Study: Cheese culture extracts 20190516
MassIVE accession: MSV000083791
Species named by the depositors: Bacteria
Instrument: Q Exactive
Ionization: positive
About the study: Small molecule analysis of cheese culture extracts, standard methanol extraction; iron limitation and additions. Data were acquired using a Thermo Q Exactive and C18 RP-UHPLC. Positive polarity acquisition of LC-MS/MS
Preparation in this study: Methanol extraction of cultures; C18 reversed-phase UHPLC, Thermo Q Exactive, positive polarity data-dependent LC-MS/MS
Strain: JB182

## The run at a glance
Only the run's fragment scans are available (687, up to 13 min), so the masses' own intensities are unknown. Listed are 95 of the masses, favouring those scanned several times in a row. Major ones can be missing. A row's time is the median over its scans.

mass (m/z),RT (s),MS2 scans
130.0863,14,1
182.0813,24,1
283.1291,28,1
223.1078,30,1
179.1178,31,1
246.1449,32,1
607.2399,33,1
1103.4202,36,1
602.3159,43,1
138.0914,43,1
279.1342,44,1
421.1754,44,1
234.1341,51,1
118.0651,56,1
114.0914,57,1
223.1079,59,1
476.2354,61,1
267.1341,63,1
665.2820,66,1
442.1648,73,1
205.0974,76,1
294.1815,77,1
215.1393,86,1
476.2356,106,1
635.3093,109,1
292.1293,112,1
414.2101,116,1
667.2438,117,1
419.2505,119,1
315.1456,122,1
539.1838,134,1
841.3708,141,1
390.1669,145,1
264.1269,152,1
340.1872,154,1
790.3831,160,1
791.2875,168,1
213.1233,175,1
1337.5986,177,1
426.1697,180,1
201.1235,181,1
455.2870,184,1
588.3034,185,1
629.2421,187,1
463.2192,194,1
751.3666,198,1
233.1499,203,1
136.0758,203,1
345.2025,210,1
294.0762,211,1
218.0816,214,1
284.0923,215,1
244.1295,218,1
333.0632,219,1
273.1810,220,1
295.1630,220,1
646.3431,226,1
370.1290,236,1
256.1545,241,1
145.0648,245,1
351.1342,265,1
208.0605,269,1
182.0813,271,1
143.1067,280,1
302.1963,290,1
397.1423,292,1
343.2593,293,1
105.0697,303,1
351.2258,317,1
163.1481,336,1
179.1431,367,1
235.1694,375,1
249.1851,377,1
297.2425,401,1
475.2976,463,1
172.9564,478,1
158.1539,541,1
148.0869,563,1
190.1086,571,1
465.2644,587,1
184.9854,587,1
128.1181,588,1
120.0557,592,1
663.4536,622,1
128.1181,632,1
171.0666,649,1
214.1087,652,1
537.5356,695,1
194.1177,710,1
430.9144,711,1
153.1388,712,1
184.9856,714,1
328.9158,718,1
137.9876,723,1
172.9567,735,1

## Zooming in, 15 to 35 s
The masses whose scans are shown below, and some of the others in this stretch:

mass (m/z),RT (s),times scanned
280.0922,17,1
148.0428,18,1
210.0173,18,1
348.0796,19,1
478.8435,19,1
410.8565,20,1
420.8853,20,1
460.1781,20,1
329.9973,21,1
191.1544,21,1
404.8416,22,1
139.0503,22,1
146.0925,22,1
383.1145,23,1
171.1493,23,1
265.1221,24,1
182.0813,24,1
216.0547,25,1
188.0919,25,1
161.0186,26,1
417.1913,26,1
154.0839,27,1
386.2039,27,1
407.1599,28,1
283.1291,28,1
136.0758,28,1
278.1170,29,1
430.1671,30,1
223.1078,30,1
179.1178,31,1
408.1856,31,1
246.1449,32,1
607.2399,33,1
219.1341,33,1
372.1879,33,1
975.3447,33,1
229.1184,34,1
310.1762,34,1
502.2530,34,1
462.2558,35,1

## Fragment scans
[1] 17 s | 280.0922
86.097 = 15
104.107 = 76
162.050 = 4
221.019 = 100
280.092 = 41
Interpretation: C8H20NO6P, seen as [M+Na]+; assigned to Glycero-3-phosphocholine, C[N+](C)(C)CCOP(=O)([O-])OCC(O)CO. Estimated probability 0.98. Class: Glycerophospholipids.
Structure candidates for C8H20NO6P [M+Na]+, most likely first: Glycero-3-phosphocholine, C[N+](C)(C)CCOP(=O)([O-])OCC(O)CO, p=98%; not listed, p=2%
Peaks: 86.097 C5H12N+ (C3H8NaO6P lost); 104.107 C5H14NO+ choline; 221.019 C5H11NaO6P+ (C3H9N lost); 280.092 C8H20NNaO6P+ (precursor)

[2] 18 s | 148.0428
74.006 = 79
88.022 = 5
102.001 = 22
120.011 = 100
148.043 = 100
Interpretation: Composition C5H10NO2S+; not identified further. Estimated probability 0.99.
Peaks: 74.006 C2H4NS+ (C3H6O2 lost); 88.022 C3H6NS+ (C2H4O2 lost); 102.001 C3H4NOS+ (C2H6O lost); 120.011 C3H6NO2S+ (C2H4 lost); 148.043 C5H10NO2S+ (precursor)

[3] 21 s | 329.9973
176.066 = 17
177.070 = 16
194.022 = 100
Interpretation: Not annotated.

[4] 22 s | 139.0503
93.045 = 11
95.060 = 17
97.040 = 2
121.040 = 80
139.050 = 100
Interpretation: Level 2: Urocanic acid | C6H6N2O2 | [M+H]+ | O=C(O)C=Cc1c[nH]cn1 A positional isomer or stereoisomer could give the same spectrum.
Peaks: 93.045 C5H5N2+ (CH2O2 lost); 95.060 C5H7N2+ (CO2 lost); 97.040 C4H5N2O+ (C2H2O lost); 121.040 C6H5N2O+ (H2O lost); 139.050 C6H7N2O2+ (precursor)

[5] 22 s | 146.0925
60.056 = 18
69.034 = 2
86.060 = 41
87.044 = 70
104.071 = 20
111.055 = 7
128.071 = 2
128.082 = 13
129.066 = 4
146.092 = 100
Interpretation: [M+H]+, C5H11N3O2, O=C(O)CCCN=C(N)N, 4-guanidinobutanoic acid [level 2] Stereochemistry is not determined.
Peaks: 69.034 C4H5O+ (CH7N3O lost); 86.060 C4H8NO+ (CH4N2O lost); 87.044 C4H7O2+ (CH5N3 lost); 104.071 C4H10NO2+ (CH2N2 lost); 111.055 C5H7N2O+ (H2O + NH3 lost); 128.082 C5H10N3O+ (H2O lost); 129.066 C5H9N2O2+ (NH3 lost); 146.092 C5H12N3O2+ (precursor)

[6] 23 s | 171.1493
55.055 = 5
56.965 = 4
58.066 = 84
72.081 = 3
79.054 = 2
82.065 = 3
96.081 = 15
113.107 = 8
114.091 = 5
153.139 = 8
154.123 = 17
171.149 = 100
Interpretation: Ion C9H19N2O+, likely [M+H]+ of C9H18N2O; structure open. Estimated probability 0.98.
Structure candidates for C9H18N2O [M+H]+, most likely first: CC1(C)CC(=NO)CC(C)(C)N1, p=38%; not listed, p=62%
Peaks: 55.055 C4H7+ (C5H12N2O lost); 58.066 C3H8N+ (C6H11NO lost); 96.081 C6H10N+ (C3H9NO lost); 113.107 C6H13N2+ (C3H6O lost); 114.091 C6H12NO+ (C3H7N lost); 153.139 C9H17N2+ (H2O lost); 154.123 C9H16NO+ (NH3 lost); 171.149 C9H19N2O+ (precursor)

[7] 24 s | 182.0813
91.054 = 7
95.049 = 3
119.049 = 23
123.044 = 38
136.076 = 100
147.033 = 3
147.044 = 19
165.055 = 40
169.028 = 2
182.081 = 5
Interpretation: C9H11NO3, seen as [M+H]+. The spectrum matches Tyrosine, NC(Cc1ccc(O)cc1)C(=O)O (MSI level 2). Stereochemistry is not determined.
Peaks: 91.054 C7H7+ (C2H5NO3 lost); 95.049 C6H7O+ (C3H5NO2 lost); 119.049 C8H7O+ (CH5NO2 lost); 123.044 C7H7O2+ (C2H5NO lost); 136.076 C8H10NO+ (CH2O2 lost); 147.044 C9H7O2+ (H2O + NH3 lost); 165.055 C9H9O3+ (NH3 lost); 182.081 C9H12NO3+ (precursor)

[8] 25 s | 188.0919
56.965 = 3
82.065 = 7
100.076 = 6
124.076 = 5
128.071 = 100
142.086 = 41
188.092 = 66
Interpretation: Ion C8H14NO4+, likely [M+H]+ of C8H13NO4; structure open. Estimated probability 0.98.
Structure candidates for C8H13NO4 [M+H]+, most likely first: 1-(2-carboxyethyl)pyrrolidine-2-carboxylic acid, O=C(O)CCN1CCCC1C(=O)O, p=46%; not listed, p=54%
Peaks: 82.065 C5H8N+ (C3H6O4 lost); 100.076 C5H10NO+ (C3H4O3 lost); 124.076 C7H10NO+ (CH2O2 + H2O lost); 128.071 C6H10NO2+ (C2H4O2 lost); 142.086 C7H12NO2+ (CH2O2 lost); 188.092 C8H14NO4+ (precursor)

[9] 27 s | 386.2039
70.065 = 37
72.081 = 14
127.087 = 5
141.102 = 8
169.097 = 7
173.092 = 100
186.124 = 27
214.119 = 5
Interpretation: Ion C16H28N5O6+, likely [M+H]+ of C16H27N5O6; structure open. Estimated probability 1.00.
Structure candidates for C16H27N5O6 [M+H]+, most likely first: CC(C)C(NC(=O)C(N)CC(N)=O)C(=O)N1CCCC1C(=O)NCC(=O)O (in silico), p=22%; not listed, p=78%
Peaks: 70.065 C4H8N+; 72.081 C4H10N+; 127.087 C6H11N2O+; 141.102 C7H13N2O+; 169.097 C8H13N2O2+; 173.092 C7H13N2O3+; 186.124 C8H16N3O2+; 214.119 C9H16N3O3+ (C7H12N2O3 lost)

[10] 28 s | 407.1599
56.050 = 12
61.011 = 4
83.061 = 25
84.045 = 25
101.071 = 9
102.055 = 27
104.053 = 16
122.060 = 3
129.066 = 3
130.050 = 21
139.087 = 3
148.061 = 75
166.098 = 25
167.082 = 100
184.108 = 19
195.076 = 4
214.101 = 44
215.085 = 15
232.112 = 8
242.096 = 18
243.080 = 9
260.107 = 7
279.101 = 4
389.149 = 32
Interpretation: Ion C15H27N4O7S+, likely [M+H]+ of C15H26N4O7S; structure open. Estimated probability 0.99.
Structure candidates for C15H26N4O7S [M+H]+, most likely first: Gln-Met-Glu, CSCCC(NC(=O)C(N)CCC(N)=O)C(=O)NC(CCC(=O)O)C(=O)O, p=47%; not listed, p=53%
Peaks: 56.050 C3H6N+; 83.061 C4H7N2+; 84.045 C4H6NO+; 101.071 C4H9N2O+; 102.055 C4H8NO2+; 104.053 C4H10NS+; 130.050 C5H8NO3+; 148.061 C5H10NO4+; 166.098 C8H12N3O+; 167.082 C8H11N2O2+; 184.108 C8H14N3O2+; 195.076 C9H11N2O3+; 214.101 C9H16N3OS+ (C6H11NO6 lost); 215.085 C9H15N2O2S+ (C6H12N2O5 lost); 232.112 C9H18N3O2S+ (C6H9NO5 lost); 242.096 C10H16N3O2S+ (C5H11NO5 lost); 243.080 C10H15N2O3S+ (C5H12N2O4 lost); 260.107 C10H18N3O3S+ (C5H9NO4 lost); 279.101 C10H19N2O5S+ (C5H8N2O2 lost); 389.149 C15H25N4O6S+ (H2O lost)

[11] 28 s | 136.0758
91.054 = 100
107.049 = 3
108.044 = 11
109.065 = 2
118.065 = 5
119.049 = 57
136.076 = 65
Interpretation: Composition C8H10NO+; not identified further. Possibly formed in the source. Estimated probability 1.00.
Peaks: 91.054 C7H7+ (CH3NO lost); 108.044 C6H6NO+ (C2H4 lost); 118.065 C8H8N+ (H2O lost); 119.049 C8H7O+ (NH3 lost); 136.076 C8H10NO+ (precursor)

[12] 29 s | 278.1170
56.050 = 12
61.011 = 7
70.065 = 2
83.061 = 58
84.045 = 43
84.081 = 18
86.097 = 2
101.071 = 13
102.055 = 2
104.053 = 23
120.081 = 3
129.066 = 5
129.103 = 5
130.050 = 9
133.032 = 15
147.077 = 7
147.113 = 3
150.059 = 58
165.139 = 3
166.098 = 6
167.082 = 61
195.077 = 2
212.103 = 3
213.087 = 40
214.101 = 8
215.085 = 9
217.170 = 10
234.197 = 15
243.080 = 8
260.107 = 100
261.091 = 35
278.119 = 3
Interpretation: Ion C10H20N3O4S+, likely [M+H]+ of C10H19N3O4S; structure open. Estimated probability 0.98.
Structure candidates for C10H19N3O4S [M+H]+, most likely first: Gln-Met, CSCCC(NC(=O)C(N)CCC(N)=O)C(=O)O, p=45%; not listed, p=55%
Peaks: 56.050 C3H6N+; 61.011 C2H5S+; 83.061 C4H7N2+ (C6H13NO4S lost); 84.045 C4H6NO+ (C6H14N2O3S lost); 84.081 C5H10N+ (C5H10N2O4S lost); 101.071 C4H9N2O+ (C6H11NO3S lost); 104.053 C4H10NS+ (C6H10N2O4 lost); 129.066 C5H9N2O2+ (C5H11NO2S lost); 129.103 C6H13N2O+ (C4H7NO3S lost); 130.050 C5H8NO3+ (C5H12N2OS lost); 133.032 C5H9O2S+ (C5H11N3O2 lost); 147.077 C5H11N2O3+ (C5H9NOS lost); 150.059 C5H12NO2S+ (C5H8N2O2 lost); 166.098 C8H12N3O+; 167.082 C8H11N2O2+; 213.087 C9H13N2O4+; 214.101 C9H16N3OS+ (CH2O2 + H2O lost); 215.085 C9H15N2O2S+ (CH5NO2 lost); 243.080 C10H15N2O3S+ (H2O + NH3 lost); 260.107 C10H18N3O3S+ (H2O lost); 261.091 C10H17N2O4S+ (NH3 lost); 278.119 C10H20N3O4S+ (precursor)

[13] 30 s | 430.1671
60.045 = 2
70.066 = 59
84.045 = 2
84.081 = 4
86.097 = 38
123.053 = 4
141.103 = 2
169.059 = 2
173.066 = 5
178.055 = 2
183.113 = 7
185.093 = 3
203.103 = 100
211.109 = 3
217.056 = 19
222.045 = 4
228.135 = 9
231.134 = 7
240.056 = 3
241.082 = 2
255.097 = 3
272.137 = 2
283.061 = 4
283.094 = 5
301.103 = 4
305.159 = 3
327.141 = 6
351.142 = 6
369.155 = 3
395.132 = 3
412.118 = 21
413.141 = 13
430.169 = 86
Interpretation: Comes out with scan 9, and the two masses fit one molecule, C16H27N5O6, as [M+H]+ there and [M+2Na-H]+ here. Going by this scan only: Precursor loses NH3 to 413.141. By mass alone: 86.097 C5H12N+, 70.066 C4H8N+.

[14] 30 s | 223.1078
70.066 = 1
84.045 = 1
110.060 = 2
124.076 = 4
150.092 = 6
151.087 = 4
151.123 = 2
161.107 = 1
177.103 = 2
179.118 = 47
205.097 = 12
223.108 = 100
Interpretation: Ion C11H15N2O3+, likely [M+H]+ of C11H14N2O3; structure open. Estimated probability 0.88.
Peaks: 110.060 C6H8NO+ (C5H7NO2 lost); 124.076 C7H10NO+ (C4H5NO2 lost); 150.092 C9H12NO+ (C2H3NO2 lost); 151.087 C8H11N2O+ (C3H4O2 lost); 151.123 C9H15N2+ (C2O3 lost); 179.118 C10H15N2O+ (CO2 lost); 205.097 C11H13N2O2+ (H2O lost); 223.108 C11H15N2O3+ (precursor)

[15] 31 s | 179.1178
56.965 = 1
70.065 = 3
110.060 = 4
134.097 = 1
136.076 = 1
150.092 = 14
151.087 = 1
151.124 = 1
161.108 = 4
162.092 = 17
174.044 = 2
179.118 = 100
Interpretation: Composition C10H15N2O+; not identified further. Estimated probability 1.00.
Peaks: 70.065 C4H8N+ (C6H7NO lost); 110.060 C6H8NO+ (C4H7N lost); 134.097 C9H12N+ (CH3NO lost); 136.076 C8H10NO+ (C2H5N lost); 150.092 C9H12NO+ (CH3N lost); 151.124 C9H15N2+ (CO lost); 161.108 C10H13N2+ (H2O lost); 162.092 C10H12NO+ (NH3 lost); 179.118 C10H15N2O+ (precursor)

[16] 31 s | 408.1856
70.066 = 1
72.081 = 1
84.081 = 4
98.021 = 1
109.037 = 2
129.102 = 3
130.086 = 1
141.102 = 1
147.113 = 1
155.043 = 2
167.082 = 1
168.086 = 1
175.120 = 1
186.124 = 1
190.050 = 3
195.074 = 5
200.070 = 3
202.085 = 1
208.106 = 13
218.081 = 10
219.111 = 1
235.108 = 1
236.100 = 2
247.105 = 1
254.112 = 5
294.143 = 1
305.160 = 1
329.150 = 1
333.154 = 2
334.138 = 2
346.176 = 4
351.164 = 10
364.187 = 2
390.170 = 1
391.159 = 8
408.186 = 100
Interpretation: Elutes with scan 9, and together they fit one molecule, C16H27N5O6, as [M+H]+ there and [M+Na]+ here. So this ion is probably C16H27N5NaO6+.
Structure candidates for C16H27N5O6 [M+Na]+, most likely first: CC(C)C(NC(=O)C(N)CC(N)=O)C(=O)N1CCCC1C(=O)NCC(=O)O (in silico), p=21%; not listed, p=79%
Peaks: 70.066 C4H8N+; 84.081 C5H10N+; 98.021 C2H5NNaO2+; 109.037 C3H6N2NaO+; 129.102 C6H13N2O+; 130.086 C6H12NO2+; 141.102 C7H13N2O+; 147.113 C6H15N2O2+; 155.043 C4H8N2NaO3+; 167.082 C8H11N2O2+; 175.120 C6H15N4O2+; 186.124 C8H16N3O2+; 190.050 C10H8NO3+; 195.074 C7H12N2NaO3+; 200.070 C12H10NO2+; 208.106 C8H15N3NaO2+; 218.081 C12H12NO3+; 235.108 C12H15N2O3+ (C4H12N3NaO3 lost); 236.100 C9H15N3NaO3+ (C7H12N2O3 lost); 254.112 C9H17N3NaO4+ (C7H10N2O2 lost); 294.143 C12H21N3NaO4+ (C4H6N2O2 lost); 305.160 C13H22N4NaO3+ (C3H5NO3 lost); 333.154 C14H22N4NaO4+ (C2H5NO2 lost); 334.138 C14H21N3NaO5+ (C2H6N2O lost); 351.164 C14H24N4NaO5+ (C2H3NO lost); 391.159 C16H24N4NaO6+ (NH3 lost); 408.186 C16H27N5NaO6+ (precursor)

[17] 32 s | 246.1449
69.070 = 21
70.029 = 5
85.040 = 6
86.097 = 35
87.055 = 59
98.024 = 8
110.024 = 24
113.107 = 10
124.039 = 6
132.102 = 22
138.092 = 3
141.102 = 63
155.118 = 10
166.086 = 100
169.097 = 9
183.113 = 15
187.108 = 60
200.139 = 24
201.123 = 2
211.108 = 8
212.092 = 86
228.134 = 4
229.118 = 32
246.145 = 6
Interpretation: Ion C10H20N3O4+, likely [M+H]+ of C10H19N3O4; structure open. Estimated probability 1.00. Class: Carboxylic acids and derivatives.
Structure candidates for C10H19N3O4 [M+H]+, most likely first: Asparaginyl-Isoleucine, CCC(C)C(NC(=O)C(N)CC(N)=O)C(=O)O, p=18%; Asn-Leu, CC(C)CC(NC(=O)C(N)CC(N)=O)C(=O)O, p=4%; not listed, p=78%
Peaks: 69.070 C5H9+ (C5H11N3O4 lost); 70.029 C3H4NO+ (C7H16N2O3 lost); 85.040 C3H5N2O+ (C7H15NO3 lost); 86.097 C5H12N+ (C5H8N2O4 lost); 87.055 C3H7N2O+ (C7H13NO3 lost); 98.024 C4H4NO2+ (C6H16N2O2 lost); 110.024 C5H4NO2+; 113.107 C6H13N2+ (C4H7NO4 lost); 124.039 C6H6NO2+; 132.102 C6H14NO2+ (C4H6N2O2 lost); 141.102 C7H13N2O+ (C3H7NO3 lost); 155.118 C8H15N2O+ (C2H5NO3 lost); 166.086 C9H12NO2+; 169.097 C8H13N2O2+ (C2H7NO2 lost); 183.113 C9H15N2O2+ (CH5NO2 lost); 187.108 C8H15N2O3+ (C2H5NO lost); 200.139 C9H18N3O2+ (CH2O2 lost); 211.108 C10H15N2O3+ (H2O + NH3 lost); 229.118 C10H17N2O4+ (NH3 lost); 246.145 C10H20N3O4+ (precursor)

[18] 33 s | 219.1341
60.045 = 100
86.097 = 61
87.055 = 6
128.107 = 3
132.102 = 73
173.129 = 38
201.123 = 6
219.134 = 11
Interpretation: Putatively Serylleucine (C9H18N2O4, [M+H]+): CC(C)CC(NC(=O)C(N)CO)C(=O)O A positional isomer or stereoisomer could give the same spectrum.
Peaks: 60.045 C2H6NO+ (C7H13NO3 lost); 86.097 C5H12N+ (C4H7NO4 lost); 87.055 C3H7N2O+ (C6H12O3 lost); 128.107 C7H14NO+ (C2H5NO3 lost); 132.102 C6H14NO2+ (C3H5NO2 lost); 173.129 C8H17N2O2+ (CH2O2 lost); 201.123 C9H17N2O3+ (H2O lost); 219.134 C9H19N2O4+ (precursor)

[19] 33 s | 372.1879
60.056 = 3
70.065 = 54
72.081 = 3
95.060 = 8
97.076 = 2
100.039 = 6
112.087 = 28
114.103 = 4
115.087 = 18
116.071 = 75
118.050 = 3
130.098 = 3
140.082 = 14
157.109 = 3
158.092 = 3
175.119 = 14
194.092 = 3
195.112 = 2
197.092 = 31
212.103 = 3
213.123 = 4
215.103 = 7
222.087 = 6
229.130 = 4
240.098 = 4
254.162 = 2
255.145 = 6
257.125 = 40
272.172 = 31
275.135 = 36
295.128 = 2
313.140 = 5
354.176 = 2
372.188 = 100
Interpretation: Ion C15H26N5O6+, likely [M+H]+ of C15H25N5O6; structure open. Estimated probability 1.00.
Peaks: 70.065 C4H8N+; 95.060 C5H7N2+; 100.039 C4H6NO2+; 112.087 C5H10N3+; 114.103 C5H12N3+; 115.087 C5H11N2O+; 116.071 C5H10NO2+; 118.050 C4H8NO3+; 140.082 C6H10N3O+; 157.109 C6H13N4O+; 158.092 C6H12N3O2+; 175.119 C6H15N4O2+ (C9H11NO4 lost); 197.092 C9H13N2O3+ (C6H13N3O3 lost); 212.103 C9H14N3O3+ (C6H12N2O3 lost); 213.123 C10H17N2O3+ (C5H9N3O3 lost); 215.103 C9H15N2O4+ (C6H11N3O2 lost); 222.087 C10H12N3O3+ (C5H14N2O3 lost); 229.130 C9H17N4O3+ (C6H9NO3 lost); 240.098 C10H14N3O4+ (C5H12N2O2 lost); 255.145 C11H19N4O3+ (C4H7NO3 lost); 257.125 C10H17N4O4+ (C5H9NO2 lost); 272.172 C11H22N5O3+ (C4H4O3 lost); 275.135 C10H19N4O5+ (C5H7NO lost); 313.140 C14H21N2O6+ (CH5N3 lost); 372.188 C15H26N5O6+ (precursor)

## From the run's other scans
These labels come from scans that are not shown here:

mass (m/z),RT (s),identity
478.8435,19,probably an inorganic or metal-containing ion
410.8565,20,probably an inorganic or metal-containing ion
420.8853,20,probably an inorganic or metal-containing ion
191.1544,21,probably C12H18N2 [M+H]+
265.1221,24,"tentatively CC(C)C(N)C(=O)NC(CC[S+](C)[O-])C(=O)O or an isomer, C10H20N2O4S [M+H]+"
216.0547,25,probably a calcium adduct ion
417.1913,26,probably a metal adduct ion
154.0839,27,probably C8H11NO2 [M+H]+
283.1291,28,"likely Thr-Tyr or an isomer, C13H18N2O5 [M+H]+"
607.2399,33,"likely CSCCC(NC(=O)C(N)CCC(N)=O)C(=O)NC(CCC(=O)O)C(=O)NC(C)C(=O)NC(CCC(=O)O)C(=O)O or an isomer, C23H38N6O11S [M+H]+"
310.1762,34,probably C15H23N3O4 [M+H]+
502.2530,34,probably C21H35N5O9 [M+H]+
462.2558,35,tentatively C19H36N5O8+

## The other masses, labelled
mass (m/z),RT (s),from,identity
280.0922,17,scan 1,"Glycero-3-phosphocholine, C8H20NO6P [M+Na]+"
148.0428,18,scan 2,C5H10NO2S+
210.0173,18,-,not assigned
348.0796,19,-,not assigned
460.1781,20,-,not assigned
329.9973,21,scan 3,not assigned
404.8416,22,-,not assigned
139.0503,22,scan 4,"putatively Urocanic acid, C6H6N2O2 [M+H]+"
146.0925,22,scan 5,"putatively 4-guanidinobutanoic acid, C5H11N3O2 [M+H]+"
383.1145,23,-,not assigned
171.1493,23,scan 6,probably C9H18N2O [M+H]+
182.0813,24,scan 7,"putatively Tyrosine, C9H11NO3 [M+H]+"
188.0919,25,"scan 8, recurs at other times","probably C8H13NO4 [M+H]+ (perhaps background, or a peak's tail)"
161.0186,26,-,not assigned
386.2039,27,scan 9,probably C16H27N5O6 [M+H]+
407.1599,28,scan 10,probably C15H26N4O7S [M+H]+
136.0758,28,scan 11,C8H10NO+
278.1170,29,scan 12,probably C10H19N3O4S [M+H]+
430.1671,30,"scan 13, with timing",probably [M+2Na-H]+ of the molecule that gives 386.2039 (C16H27N5O6)
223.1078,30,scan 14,probably C11H14N2O3 [M+H]+
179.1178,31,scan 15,C10H15N2O+
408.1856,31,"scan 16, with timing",probably [M+Na]+ of the molecule that gives 386.2039 (C16H27N5O6)
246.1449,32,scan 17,probably C10H19N3O4 [M+H]+
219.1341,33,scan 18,"putatively Serylleucine or an isomer, C9H18N2O4 [M+H]+"
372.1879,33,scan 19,probably C15H25N5O6 [M+H]+
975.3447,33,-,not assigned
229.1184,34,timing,probably [M+H-NH3]+ of the molecule that gives 246.1449 (C10H19N3O4)

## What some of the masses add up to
- At 27 s, 3 masses probably come from one molecule, C16H27N5O6: 386.2039 [M+H]+, 408.1856 [M+Na]+ and 430.1671 [M+2Na-H]+.
- At 32 s, 2 masses probably come from one molecule, C10H19N3O4: 246.1449 [M+H]+ and 229.1184 [M+H-NH3]+.